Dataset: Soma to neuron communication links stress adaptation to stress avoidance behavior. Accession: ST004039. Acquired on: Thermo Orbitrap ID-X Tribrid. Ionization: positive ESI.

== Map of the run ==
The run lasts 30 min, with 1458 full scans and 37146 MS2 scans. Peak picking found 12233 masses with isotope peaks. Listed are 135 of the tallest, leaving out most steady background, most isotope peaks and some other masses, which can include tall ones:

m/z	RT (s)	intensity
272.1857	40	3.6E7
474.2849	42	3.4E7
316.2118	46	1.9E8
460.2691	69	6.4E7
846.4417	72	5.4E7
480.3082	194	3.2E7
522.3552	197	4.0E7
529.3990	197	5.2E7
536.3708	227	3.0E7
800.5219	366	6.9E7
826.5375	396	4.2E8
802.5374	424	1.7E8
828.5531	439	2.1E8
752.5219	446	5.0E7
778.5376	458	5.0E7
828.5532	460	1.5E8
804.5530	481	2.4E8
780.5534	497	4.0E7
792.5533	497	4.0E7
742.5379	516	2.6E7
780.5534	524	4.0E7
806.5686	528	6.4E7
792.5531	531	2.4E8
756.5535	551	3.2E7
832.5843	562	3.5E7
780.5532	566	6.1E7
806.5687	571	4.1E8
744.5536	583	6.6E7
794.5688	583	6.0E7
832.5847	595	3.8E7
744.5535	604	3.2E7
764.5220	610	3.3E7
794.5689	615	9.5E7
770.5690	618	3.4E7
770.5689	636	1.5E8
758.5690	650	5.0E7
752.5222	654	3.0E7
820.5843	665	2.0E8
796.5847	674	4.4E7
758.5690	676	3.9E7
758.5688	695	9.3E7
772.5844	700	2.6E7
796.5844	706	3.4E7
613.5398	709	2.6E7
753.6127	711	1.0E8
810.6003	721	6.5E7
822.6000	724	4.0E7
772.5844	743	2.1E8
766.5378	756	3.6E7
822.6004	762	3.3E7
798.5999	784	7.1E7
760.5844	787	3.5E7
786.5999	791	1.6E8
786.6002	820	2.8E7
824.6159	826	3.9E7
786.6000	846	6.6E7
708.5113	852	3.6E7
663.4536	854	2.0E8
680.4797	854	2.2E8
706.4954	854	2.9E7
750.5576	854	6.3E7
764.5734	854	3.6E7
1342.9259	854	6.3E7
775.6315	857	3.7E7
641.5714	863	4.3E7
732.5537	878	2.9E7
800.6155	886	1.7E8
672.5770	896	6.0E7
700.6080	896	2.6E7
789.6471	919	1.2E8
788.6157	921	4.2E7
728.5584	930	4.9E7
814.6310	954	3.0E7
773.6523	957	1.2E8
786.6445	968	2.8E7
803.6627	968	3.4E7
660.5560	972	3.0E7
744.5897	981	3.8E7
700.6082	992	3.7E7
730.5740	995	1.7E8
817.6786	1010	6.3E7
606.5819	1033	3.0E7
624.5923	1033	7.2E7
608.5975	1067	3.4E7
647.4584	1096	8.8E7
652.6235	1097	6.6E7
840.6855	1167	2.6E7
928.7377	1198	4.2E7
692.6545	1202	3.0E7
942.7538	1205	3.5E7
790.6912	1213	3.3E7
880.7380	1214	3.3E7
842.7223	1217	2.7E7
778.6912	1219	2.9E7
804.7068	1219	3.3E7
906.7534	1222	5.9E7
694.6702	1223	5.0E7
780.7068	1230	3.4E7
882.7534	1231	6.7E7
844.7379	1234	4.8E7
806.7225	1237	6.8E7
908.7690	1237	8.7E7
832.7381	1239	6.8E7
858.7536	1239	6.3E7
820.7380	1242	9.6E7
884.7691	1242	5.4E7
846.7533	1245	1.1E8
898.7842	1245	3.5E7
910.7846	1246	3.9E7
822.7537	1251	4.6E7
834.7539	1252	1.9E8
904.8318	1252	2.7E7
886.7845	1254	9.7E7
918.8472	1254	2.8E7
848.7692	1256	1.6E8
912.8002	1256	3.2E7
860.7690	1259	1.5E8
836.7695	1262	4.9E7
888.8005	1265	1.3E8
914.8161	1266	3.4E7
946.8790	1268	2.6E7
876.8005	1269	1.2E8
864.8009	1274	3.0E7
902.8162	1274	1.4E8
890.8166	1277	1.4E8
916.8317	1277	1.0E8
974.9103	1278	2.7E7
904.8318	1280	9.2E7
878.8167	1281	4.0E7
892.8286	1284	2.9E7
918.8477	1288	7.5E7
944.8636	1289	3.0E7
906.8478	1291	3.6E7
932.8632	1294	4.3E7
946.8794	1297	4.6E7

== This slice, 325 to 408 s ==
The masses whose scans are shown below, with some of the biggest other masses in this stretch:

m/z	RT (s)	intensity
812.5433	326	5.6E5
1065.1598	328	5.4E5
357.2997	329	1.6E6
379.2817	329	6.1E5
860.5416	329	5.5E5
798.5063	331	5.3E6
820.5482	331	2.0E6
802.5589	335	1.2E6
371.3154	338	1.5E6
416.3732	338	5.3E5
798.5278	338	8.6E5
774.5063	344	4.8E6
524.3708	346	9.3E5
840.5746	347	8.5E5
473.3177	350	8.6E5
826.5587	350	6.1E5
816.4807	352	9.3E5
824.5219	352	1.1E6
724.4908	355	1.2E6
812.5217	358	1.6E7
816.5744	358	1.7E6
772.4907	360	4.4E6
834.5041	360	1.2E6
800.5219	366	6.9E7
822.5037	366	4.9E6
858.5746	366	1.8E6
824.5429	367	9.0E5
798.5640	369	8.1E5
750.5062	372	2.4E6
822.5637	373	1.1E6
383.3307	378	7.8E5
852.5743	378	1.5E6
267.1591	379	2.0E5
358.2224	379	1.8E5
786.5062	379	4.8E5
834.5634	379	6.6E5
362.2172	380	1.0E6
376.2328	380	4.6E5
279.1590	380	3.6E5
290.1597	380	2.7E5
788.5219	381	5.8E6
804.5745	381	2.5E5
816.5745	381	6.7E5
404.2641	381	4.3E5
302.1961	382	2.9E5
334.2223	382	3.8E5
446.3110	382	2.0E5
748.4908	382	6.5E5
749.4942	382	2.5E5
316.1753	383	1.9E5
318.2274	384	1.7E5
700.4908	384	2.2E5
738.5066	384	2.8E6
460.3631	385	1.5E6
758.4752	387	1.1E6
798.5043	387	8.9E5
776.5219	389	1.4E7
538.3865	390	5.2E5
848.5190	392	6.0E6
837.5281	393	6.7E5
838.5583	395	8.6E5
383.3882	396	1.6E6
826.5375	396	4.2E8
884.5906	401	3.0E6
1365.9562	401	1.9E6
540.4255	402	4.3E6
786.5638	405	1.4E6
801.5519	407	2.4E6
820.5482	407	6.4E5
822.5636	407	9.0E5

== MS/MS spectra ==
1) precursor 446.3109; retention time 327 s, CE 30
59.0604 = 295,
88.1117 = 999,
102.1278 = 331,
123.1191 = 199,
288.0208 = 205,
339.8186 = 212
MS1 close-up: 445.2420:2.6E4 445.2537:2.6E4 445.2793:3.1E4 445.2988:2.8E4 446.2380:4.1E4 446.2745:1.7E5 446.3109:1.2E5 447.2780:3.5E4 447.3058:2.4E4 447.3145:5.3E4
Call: Fragments with one fitting formula: 102.1278 C6H16N+, 88.1117 C5H14N+, 59.0604 C2H7N2+. The spectrum may be mixed.

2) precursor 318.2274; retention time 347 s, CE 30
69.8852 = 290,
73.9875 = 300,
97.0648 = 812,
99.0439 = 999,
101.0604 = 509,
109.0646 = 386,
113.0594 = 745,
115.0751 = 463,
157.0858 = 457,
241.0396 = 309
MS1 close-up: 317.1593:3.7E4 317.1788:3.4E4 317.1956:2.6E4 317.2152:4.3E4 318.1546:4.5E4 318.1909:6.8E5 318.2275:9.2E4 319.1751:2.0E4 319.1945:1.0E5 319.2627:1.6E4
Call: Best ion formula, uncertain: C16H32NO5+. (p = 0.83) The spectrum may be mixed.
Annotated peaks: 73.9875: CNO3+ | 97.0648: C6H9O+ | 99.0439: C5H7O2+ | 101.0604: C5H9O2+ | 109.0646: C7H9O+ | 113.0594: C6H9O2+ | 115.0751: C6H11O2+ | 157.0858: C8H13O3+

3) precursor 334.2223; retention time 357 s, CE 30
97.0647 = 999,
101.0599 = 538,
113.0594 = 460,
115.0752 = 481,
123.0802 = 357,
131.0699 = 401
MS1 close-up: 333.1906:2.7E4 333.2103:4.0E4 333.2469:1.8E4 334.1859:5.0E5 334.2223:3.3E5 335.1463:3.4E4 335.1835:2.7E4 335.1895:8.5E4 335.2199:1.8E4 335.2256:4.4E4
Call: C16H32NO6+; most likely C16H28O6 as [M+NH4]+. No structure assigned. (p = 0.75) The spectrum may be mixed.
Annotated peaks: 97.0647: C6H9O+ | 101.0599: C5H9O2+ | 113.0594: C6H9O2+ | 115.0752: C6H11O2+ | 123.0802: C8H11O+ | 131.0699: C6H11O3+

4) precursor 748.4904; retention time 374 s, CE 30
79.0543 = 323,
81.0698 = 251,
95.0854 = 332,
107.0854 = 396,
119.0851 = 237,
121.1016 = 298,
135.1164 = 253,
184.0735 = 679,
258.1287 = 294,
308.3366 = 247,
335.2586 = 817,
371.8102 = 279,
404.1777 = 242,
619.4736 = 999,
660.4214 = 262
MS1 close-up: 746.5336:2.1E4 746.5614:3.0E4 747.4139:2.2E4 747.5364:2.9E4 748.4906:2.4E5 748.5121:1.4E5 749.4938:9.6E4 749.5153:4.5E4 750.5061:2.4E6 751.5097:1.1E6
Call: Lipid: PC 34:7 (C42H70NO8P, [M+H]+). Sum composition; the individual chains are not resolved.
Annotated peaks: 79.0543: C6H7+ | 81.0698: C6H9+ | 95.0854: C7H11+ | 107.0854: C8H11+ | 119.0851: C9H11+ | 121.1016: C9H13+ | 135.1164: C10H15+ | 184.0735: C5H15NO4P+

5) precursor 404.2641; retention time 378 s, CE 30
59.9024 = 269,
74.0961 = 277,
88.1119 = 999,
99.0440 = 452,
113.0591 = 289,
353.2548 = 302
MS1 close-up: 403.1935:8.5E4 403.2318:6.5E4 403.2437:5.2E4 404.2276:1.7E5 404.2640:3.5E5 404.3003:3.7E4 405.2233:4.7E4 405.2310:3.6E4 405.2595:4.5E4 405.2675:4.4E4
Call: Best ion formula, uncertain: C20H38NO7+. A better scan would help confirm this. (p = 0.87).
Annotated peaks: 74.0961: C4H12N+ | 88.1119: C5H14N+ | 99.0440: C5H7O2+ | 113.0591: C6H9O2+

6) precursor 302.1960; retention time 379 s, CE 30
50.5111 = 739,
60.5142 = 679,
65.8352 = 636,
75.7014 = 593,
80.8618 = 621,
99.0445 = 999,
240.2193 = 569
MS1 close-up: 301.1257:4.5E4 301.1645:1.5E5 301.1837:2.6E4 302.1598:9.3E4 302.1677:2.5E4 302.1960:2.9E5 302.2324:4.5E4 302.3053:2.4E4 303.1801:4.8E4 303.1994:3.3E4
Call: Composition C15H28NO5+; not identified further. A better scan would help confirm this. Much of the strong signal is not assigned to this ion.

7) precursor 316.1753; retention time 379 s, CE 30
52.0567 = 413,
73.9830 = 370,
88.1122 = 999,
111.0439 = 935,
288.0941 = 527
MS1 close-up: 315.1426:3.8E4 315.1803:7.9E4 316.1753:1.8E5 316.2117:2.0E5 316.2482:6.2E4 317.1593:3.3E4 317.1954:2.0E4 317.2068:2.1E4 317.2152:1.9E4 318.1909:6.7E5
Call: Best ion formula, uncertain: C15H26NO6+. A better scan would help confirm this. (p = 0.88) The spectrum may be mixed.
Annotated peaks: 88.1122: C5H14N+ | 111.0439: C6H7O2+

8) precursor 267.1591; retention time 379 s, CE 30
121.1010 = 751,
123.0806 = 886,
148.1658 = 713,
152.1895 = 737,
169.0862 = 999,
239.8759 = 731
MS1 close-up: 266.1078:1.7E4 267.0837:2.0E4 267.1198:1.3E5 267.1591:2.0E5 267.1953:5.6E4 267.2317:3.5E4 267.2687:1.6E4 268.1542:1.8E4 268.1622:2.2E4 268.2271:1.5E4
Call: Best ion formula, uncertain: C15H23O4+. (p = 0.71) The spectrum may be mixed.
Annotated peaks: 121.1010: C9H13+ | 123.0806: C8H11O+ | 169.0862: C9H13O3+ (C6H10O lost)

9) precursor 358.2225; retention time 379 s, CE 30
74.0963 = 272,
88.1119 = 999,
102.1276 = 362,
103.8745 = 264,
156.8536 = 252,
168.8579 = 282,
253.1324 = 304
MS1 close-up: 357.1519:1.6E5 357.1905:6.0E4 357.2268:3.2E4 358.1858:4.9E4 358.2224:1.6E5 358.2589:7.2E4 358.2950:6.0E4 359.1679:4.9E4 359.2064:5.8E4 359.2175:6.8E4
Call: Best ion formula, uncertain: C18H32NO6+. A better scan would help confirm this. (p = 0.75) The spectrum may be mixed.
Annotated peaks: 74.0963: C4H12N+ | 88.1119: C5H14N+ | 102.1276: C6H16N+

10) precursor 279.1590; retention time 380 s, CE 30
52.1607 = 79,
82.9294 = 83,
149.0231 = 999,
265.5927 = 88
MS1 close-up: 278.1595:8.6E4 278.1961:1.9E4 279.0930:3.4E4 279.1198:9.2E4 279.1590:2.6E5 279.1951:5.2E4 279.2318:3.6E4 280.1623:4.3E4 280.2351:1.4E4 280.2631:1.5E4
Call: Composition C16H23O4+; not identified further. (p = 0.98). Class: Benzene and substituted derivatives. A better scan would help confirm this.
Ranked candidates for C16H22O4 [M+H]+: Dibutyl phthalate, CCCCOC(=O)c1ccccc1C(=O)OCCCC, p=23% | Diisobutyl phthalate, CC(C)COC(=O)c1ccccc1C(=O)OCC(C)C, p=9% | Octyl hydrogen phthalate, CCCCCCCCOC(=O)c1ccccc1C(=O)O, p=7% | MEHP, CCCCC(CC)COC(=O)c1ccccc1C(=O)O, p=3% | something else, p=58%
Annotated peaks: 149.0231: C8H5O3+

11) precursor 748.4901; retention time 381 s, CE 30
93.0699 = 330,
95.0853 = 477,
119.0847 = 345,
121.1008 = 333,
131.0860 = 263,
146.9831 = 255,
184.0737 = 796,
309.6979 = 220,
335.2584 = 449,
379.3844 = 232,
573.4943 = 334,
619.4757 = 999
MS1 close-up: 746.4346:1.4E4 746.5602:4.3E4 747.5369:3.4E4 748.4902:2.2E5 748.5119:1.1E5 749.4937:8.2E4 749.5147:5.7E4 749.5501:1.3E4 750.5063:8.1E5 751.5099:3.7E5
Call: Best ion formula, uncertain: C42H71NO8P+. A better scan would help confirm this. (p = 0.71).
Annotated peaks: 93.0699: C7H9+ | 95.0853: C7H11+ | 119.0847: C9H11+ | 121.1008: C9H13+ | 131.0860: C10H11+ | 146.9831: C4H4O4P+ | 184.0737: C5H15NO4P+

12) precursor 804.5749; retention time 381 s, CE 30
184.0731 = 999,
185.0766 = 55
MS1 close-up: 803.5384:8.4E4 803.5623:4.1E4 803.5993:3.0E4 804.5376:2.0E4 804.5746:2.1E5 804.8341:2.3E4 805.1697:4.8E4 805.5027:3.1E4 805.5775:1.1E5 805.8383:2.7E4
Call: Best ion formula, uncertain: C43H83NO10P+. (p = 0.63).
Annotated peaks: 184.0731: C5H15NO4P+

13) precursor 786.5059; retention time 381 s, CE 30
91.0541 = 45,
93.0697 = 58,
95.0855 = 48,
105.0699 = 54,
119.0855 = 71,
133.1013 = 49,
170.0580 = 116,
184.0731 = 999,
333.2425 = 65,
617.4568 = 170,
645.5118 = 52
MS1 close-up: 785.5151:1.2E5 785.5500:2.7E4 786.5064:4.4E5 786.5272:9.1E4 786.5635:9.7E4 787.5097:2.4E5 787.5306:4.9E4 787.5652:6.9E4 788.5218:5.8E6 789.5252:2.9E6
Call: Composition C45H73NO8P+; not identified further. (p = 1.00). Class: Glycerophospholipids.
Annotated peaks: 91.0541: C7H7+ | 93.0697: C7H9+ | 95.0855: C7H11+ | 105.0699: C8H9+ | 119.0855: C9H11+ | 133.1013: C10H13+ | 170.0580: C4H13NO4P+ | 184.0731: C5H15NO4P+ | 333.2425: C21H33O3+ | 617.4568: C41H61O4+

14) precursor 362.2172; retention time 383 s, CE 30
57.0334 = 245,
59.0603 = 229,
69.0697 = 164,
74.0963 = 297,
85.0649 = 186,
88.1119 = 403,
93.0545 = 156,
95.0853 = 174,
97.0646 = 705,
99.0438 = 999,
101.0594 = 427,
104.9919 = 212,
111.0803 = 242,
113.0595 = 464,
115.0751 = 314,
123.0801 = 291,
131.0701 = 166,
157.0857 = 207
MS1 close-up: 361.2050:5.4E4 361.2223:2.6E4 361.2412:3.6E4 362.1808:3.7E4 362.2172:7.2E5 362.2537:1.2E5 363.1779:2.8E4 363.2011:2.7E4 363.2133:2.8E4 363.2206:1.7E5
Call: Best ion formula, uncertain: C17H32NO7+. (p = 0.54).
Ranked candidates for C17H28O7 [M+NH4]+: Monic acid A, CC(=CC(=O)O)CC1OCC(CC2OC2C(C)C(C)O)C(O)C1O, p=15% | something else, p=85%
Annotated peaks: 57.0334: C3H5O+ | 69.0697: C5H9+ | 74.0963: C4H12N+ | 85.0649: C5H9O+ | 88.1119: C5H14N+ | 93.0545: C3H9O3+ | 95.0853: C7H11+ | 97.0646: C6H9O+ | 99.0438: C5H7O2+ | 101.0594: C5H9O2+ | 111.0803: C7H11O+ | 113.0595: C6H9O2+ | 115.0751: C6H11O2+ | 123.0801: C8H11O+ | 131.0701: C6H11O3+ | 157.0857: C8H13O3+

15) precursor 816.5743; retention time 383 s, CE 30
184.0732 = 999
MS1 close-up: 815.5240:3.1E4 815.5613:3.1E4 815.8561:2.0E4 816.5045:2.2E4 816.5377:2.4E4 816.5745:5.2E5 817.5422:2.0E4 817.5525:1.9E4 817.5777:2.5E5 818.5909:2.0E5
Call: Probably PC 36:3;O2, C44H82NO10P, as [M+H]+. (p = 0.88).
Annotated peaks: 184.0732: C5H15NO4P+

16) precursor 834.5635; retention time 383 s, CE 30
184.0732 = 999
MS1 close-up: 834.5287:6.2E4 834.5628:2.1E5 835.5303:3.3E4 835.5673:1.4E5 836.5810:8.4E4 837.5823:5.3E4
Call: Best ion formula, uncertain: C47H81NO9P+. (p = 0.68).
Annotated peaks: 184.0732: C5H15NO4P+

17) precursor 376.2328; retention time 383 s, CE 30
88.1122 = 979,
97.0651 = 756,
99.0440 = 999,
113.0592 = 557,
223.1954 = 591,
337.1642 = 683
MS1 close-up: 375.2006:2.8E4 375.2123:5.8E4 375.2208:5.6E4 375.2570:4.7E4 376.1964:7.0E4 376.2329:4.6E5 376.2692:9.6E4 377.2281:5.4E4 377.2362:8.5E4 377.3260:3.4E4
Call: Best ion formula, uncertain: C18H34NO7+. (p = 0.67).
Annotated peaks: 88.1122: C5H14N+ | 97.0651: C6H9O+ | 99.0440: C5H7O2+ | 113.0592: C6H9O2+

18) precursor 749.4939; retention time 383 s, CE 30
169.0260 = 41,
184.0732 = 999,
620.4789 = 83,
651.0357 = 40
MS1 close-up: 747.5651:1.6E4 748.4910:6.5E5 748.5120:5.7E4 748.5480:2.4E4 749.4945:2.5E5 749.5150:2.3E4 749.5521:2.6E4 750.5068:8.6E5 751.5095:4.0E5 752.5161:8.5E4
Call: Tentatively the lipid PC 34:7 (C42H70NO8P, [M+H]+). The selected precursor is its M+1 isotope peak. (p = 0.67)

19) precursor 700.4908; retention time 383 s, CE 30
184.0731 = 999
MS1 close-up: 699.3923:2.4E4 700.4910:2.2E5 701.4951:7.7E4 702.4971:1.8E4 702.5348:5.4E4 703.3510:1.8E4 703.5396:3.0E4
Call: C38H71NO8P+; most likely C38H70NO8P as [M+H]+. No structure assigned. (p = 1.00). Class: Glycerophospholipids.
Annotated peaks: 184.0731: C5H15NO4P+

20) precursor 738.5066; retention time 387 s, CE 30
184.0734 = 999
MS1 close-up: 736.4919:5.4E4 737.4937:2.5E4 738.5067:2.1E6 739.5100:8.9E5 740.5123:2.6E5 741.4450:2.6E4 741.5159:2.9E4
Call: C41H73NO8P+; most likely C41H72NO8P as [M+H]+. No structure assigned. (p = 0.99). Class: Glycerophospholipids.
Annotated peaks: 184.0734: C5H15NO4P+

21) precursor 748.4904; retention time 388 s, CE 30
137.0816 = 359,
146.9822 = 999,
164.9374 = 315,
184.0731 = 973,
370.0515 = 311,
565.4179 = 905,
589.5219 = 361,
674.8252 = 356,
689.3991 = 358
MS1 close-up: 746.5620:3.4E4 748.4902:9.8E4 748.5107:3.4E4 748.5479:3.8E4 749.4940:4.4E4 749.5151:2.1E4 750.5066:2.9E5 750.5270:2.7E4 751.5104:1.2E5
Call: Best ion formula, uncertain: C40H72NNaO8P+. This ion alone may not settle the call.

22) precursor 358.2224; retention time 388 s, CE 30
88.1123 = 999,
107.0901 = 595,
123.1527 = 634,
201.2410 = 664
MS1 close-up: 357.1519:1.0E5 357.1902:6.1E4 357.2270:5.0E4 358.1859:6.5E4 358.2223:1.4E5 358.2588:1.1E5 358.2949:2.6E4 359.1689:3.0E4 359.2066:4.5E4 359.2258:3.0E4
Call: Best ion formula, uncertain: C18H32NO6+. This ion alone may not settle the call. Much of the strong signal is not assigned to this ion. The spectrum may be mixed.

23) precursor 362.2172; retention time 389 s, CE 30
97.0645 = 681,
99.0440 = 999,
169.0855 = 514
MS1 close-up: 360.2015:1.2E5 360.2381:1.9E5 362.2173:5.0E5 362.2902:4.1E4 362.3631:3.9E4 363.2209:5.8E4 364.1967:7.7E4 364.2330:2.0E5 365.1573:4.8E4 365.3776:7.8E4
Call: Best ion formula, uncertain: C17H32NO7+. (p = 0.76).
Ranked candidates for C17H28O7 [M+NH4]+: [6-oxo-6-(2-prop-2-enoyloxyethoxy)hexyl] 6-hydroxyhexanoate, C=CC(=O)OCCOC(=O)CCCCCOC(=O)CCCCCO, p=26% | something else, p=74%
Annotated peaks: 97.0645: C6H9O+ | 99.0440: C5H7O2+ | 169.0855: C9H13O3+

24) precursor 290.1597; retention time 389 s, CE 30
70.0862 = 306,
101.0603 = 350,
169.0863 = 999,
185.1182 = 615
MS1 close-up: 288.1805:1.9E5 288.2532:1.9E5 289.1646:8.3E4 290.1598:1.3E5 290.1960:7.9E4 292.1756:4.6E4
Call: Composition C13H24NO6+; not identified further. A better scan would help confirm this. (p = 0.93).
Annotated peaks: 101.0603: C5H9O2+ | 169.0863: C9H13O3+

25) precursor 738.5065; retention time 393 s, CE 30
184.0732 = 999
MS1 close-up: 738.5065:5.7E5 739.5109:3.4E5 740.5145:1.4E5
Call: C41H73NO8P+; most likely C41H72NO8P as [M+H]+. No structure assigned. (p = 0.99). Class: Glycerophospholipids.
Annotated peaks: 184.0732: C5H15NO4P+

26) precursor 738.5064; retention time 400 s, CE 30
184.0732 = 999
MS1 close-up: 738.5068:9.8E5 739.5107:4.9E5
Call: C41H73NO8P+; most likely C41H72NO8P as [M+H]+. No structure assigned. (p = 0.99). Class: Glycerophospholipids.
Annotated peaks: 184.0732: C5H15NO4P+

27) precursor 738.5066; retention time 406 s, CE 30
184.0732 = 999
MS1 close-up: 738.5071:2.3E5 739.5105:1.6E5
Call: Composition C41H73NO8P+; not identified further. (p = 0.90). Class: Glycerophospholipids. A better scan would help confirm this.
Annotated peaks: 184.0732: C5H15NO4P+

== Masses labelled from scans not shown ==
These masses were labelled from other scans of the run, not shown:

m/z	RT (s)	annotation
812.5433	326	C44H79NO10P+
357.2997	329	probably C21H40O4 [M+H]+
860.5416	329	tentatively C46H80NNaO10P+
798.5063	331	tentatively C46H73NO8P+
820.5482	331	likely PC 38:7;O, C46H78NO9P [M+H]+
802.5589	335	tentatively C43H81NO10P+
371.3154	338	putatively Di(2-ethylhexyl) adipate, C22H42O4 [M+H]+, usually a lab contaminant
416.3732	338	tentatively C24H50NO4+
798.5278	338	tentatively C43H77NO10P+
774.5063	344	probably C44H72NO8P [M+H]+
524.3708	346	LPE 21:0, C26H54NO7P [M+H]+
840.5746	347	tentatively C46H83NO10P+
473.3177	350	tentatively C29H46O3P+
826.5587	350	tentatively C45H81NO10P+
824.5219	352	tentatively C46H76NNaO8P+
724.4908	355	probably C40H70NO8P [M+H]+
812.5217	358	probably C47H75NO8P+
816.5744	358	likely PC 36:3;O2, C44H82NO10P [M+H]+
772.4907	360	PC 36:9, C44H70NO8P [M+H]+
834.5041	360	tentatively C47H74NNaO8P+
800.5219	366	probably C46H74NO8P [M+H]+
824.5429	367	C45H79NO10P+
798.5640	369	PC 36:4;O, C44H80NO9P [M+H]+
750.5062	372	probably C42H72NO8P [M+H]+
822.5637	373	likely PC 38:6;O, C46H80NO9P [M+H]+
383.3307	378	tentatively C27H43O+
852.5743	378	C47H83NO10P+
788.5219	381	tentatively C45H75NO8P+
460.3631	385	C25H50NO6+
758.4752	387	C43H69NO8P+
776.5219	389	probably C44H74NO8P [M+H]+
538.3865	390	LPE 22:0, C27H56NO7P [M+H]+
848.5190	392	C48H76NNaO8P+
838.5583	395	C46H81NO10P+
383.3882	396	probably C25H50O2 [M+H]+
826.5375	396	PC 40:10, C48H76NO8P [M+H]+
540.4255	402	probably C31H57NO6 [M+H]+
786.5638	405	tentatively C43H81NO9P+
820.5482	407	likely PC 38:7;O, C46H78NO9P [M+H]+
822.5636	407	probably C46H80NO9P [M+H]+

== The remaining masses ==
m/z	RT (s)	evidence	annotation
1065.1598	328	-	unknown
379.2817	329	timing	probably [M+Na]+ of the molecule that gives 357.2997 (C21H40O4)
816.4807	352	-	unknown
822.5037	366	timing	probably [M+Na]+ of the molecule that gives 800.5219 (C46H74NO8P)
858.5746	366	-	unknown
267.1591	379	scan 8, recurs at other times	tentatively C15H23O4+ (the spectrum may be mixed) (perhaps background, or a peak's tail)
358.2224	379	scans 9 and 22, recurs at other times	tentatively C18H32NO6+ (the spectrum may be mixed) (perhaps background, or a peak's tail)
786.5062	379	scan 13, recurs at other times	C45H73NO8P+ (perhaps background, or a peak's tail)
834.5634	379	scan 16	tentatively C47H81NO9P+
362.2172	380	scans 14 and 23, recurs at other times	tentatively C17H32NO7+ (perhaps background, or a peak's tail)
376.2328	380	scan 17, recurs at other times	tentatively C18H34NO7+ (perhaps background, or a peak's tail)
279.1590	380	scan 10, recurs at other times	probably C16H23O4+ (perhaps background, or a peak's tail)
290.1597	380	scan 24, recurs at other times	probably C13H24NO6+ (perhaps background, or a peak's tail)
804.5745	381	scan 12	tentatively C43H83NO10P+
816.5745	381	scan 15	likely PC 36:3;O2, C44H82NO10P [M+H]+
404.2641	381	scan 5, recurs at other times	tentatively C20H38NO7+ (perhaps background, or a peak's tail)
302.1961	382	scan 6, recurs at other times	probably C15H28NO5+ (the spectrum may be mixed) (perhaps background, or a peak's tail)
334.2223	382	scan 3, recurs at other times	probably C16H28O6 [M+NH4]+ (the spectrum may be mixed) (perhaps background, or a peak's tail)
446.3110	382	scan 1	unknown
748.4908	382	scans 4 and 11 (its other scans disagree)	PC 34:7, C42H70NO8P [M+H]+
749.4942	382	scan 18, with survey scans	probably an isotope peak of 748.4908
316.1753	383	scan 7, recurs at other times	tentatively C15H26NO6+ (the spectrum may be mixed) (perhaps background, or a peak's tail)
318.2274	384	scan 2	tentatively C16H32NO5+ (the spectrum may be mixed)
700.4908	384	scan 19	probably C38H70NO8P [M+H]+
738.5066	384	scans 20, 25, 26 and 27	probably C41H72NO8P [M+H]+
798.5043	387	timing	probably [M+Na]+ of the molecule that gives 776.5219 (C44H74NO8P)
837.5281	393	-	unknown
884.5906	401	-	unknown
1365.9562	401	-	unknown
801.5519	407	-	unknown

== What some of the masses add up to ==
- At 329 s, 2 masses probably come from one molecule, C21H40O4: 357.2997 [M+H]+ and 379.2817 [M+Na]+.
- At 366 s, 2 masses probably come from one molecule, C46H74NO8P: 800.5219 [M+H]+ and 822.5037 [M+Na]+.
- At 389 s, 2 masses probably come from one molecule, C44H74NO8P: 776.5219 [M+H]+ and 798.5043 [M+Na]+.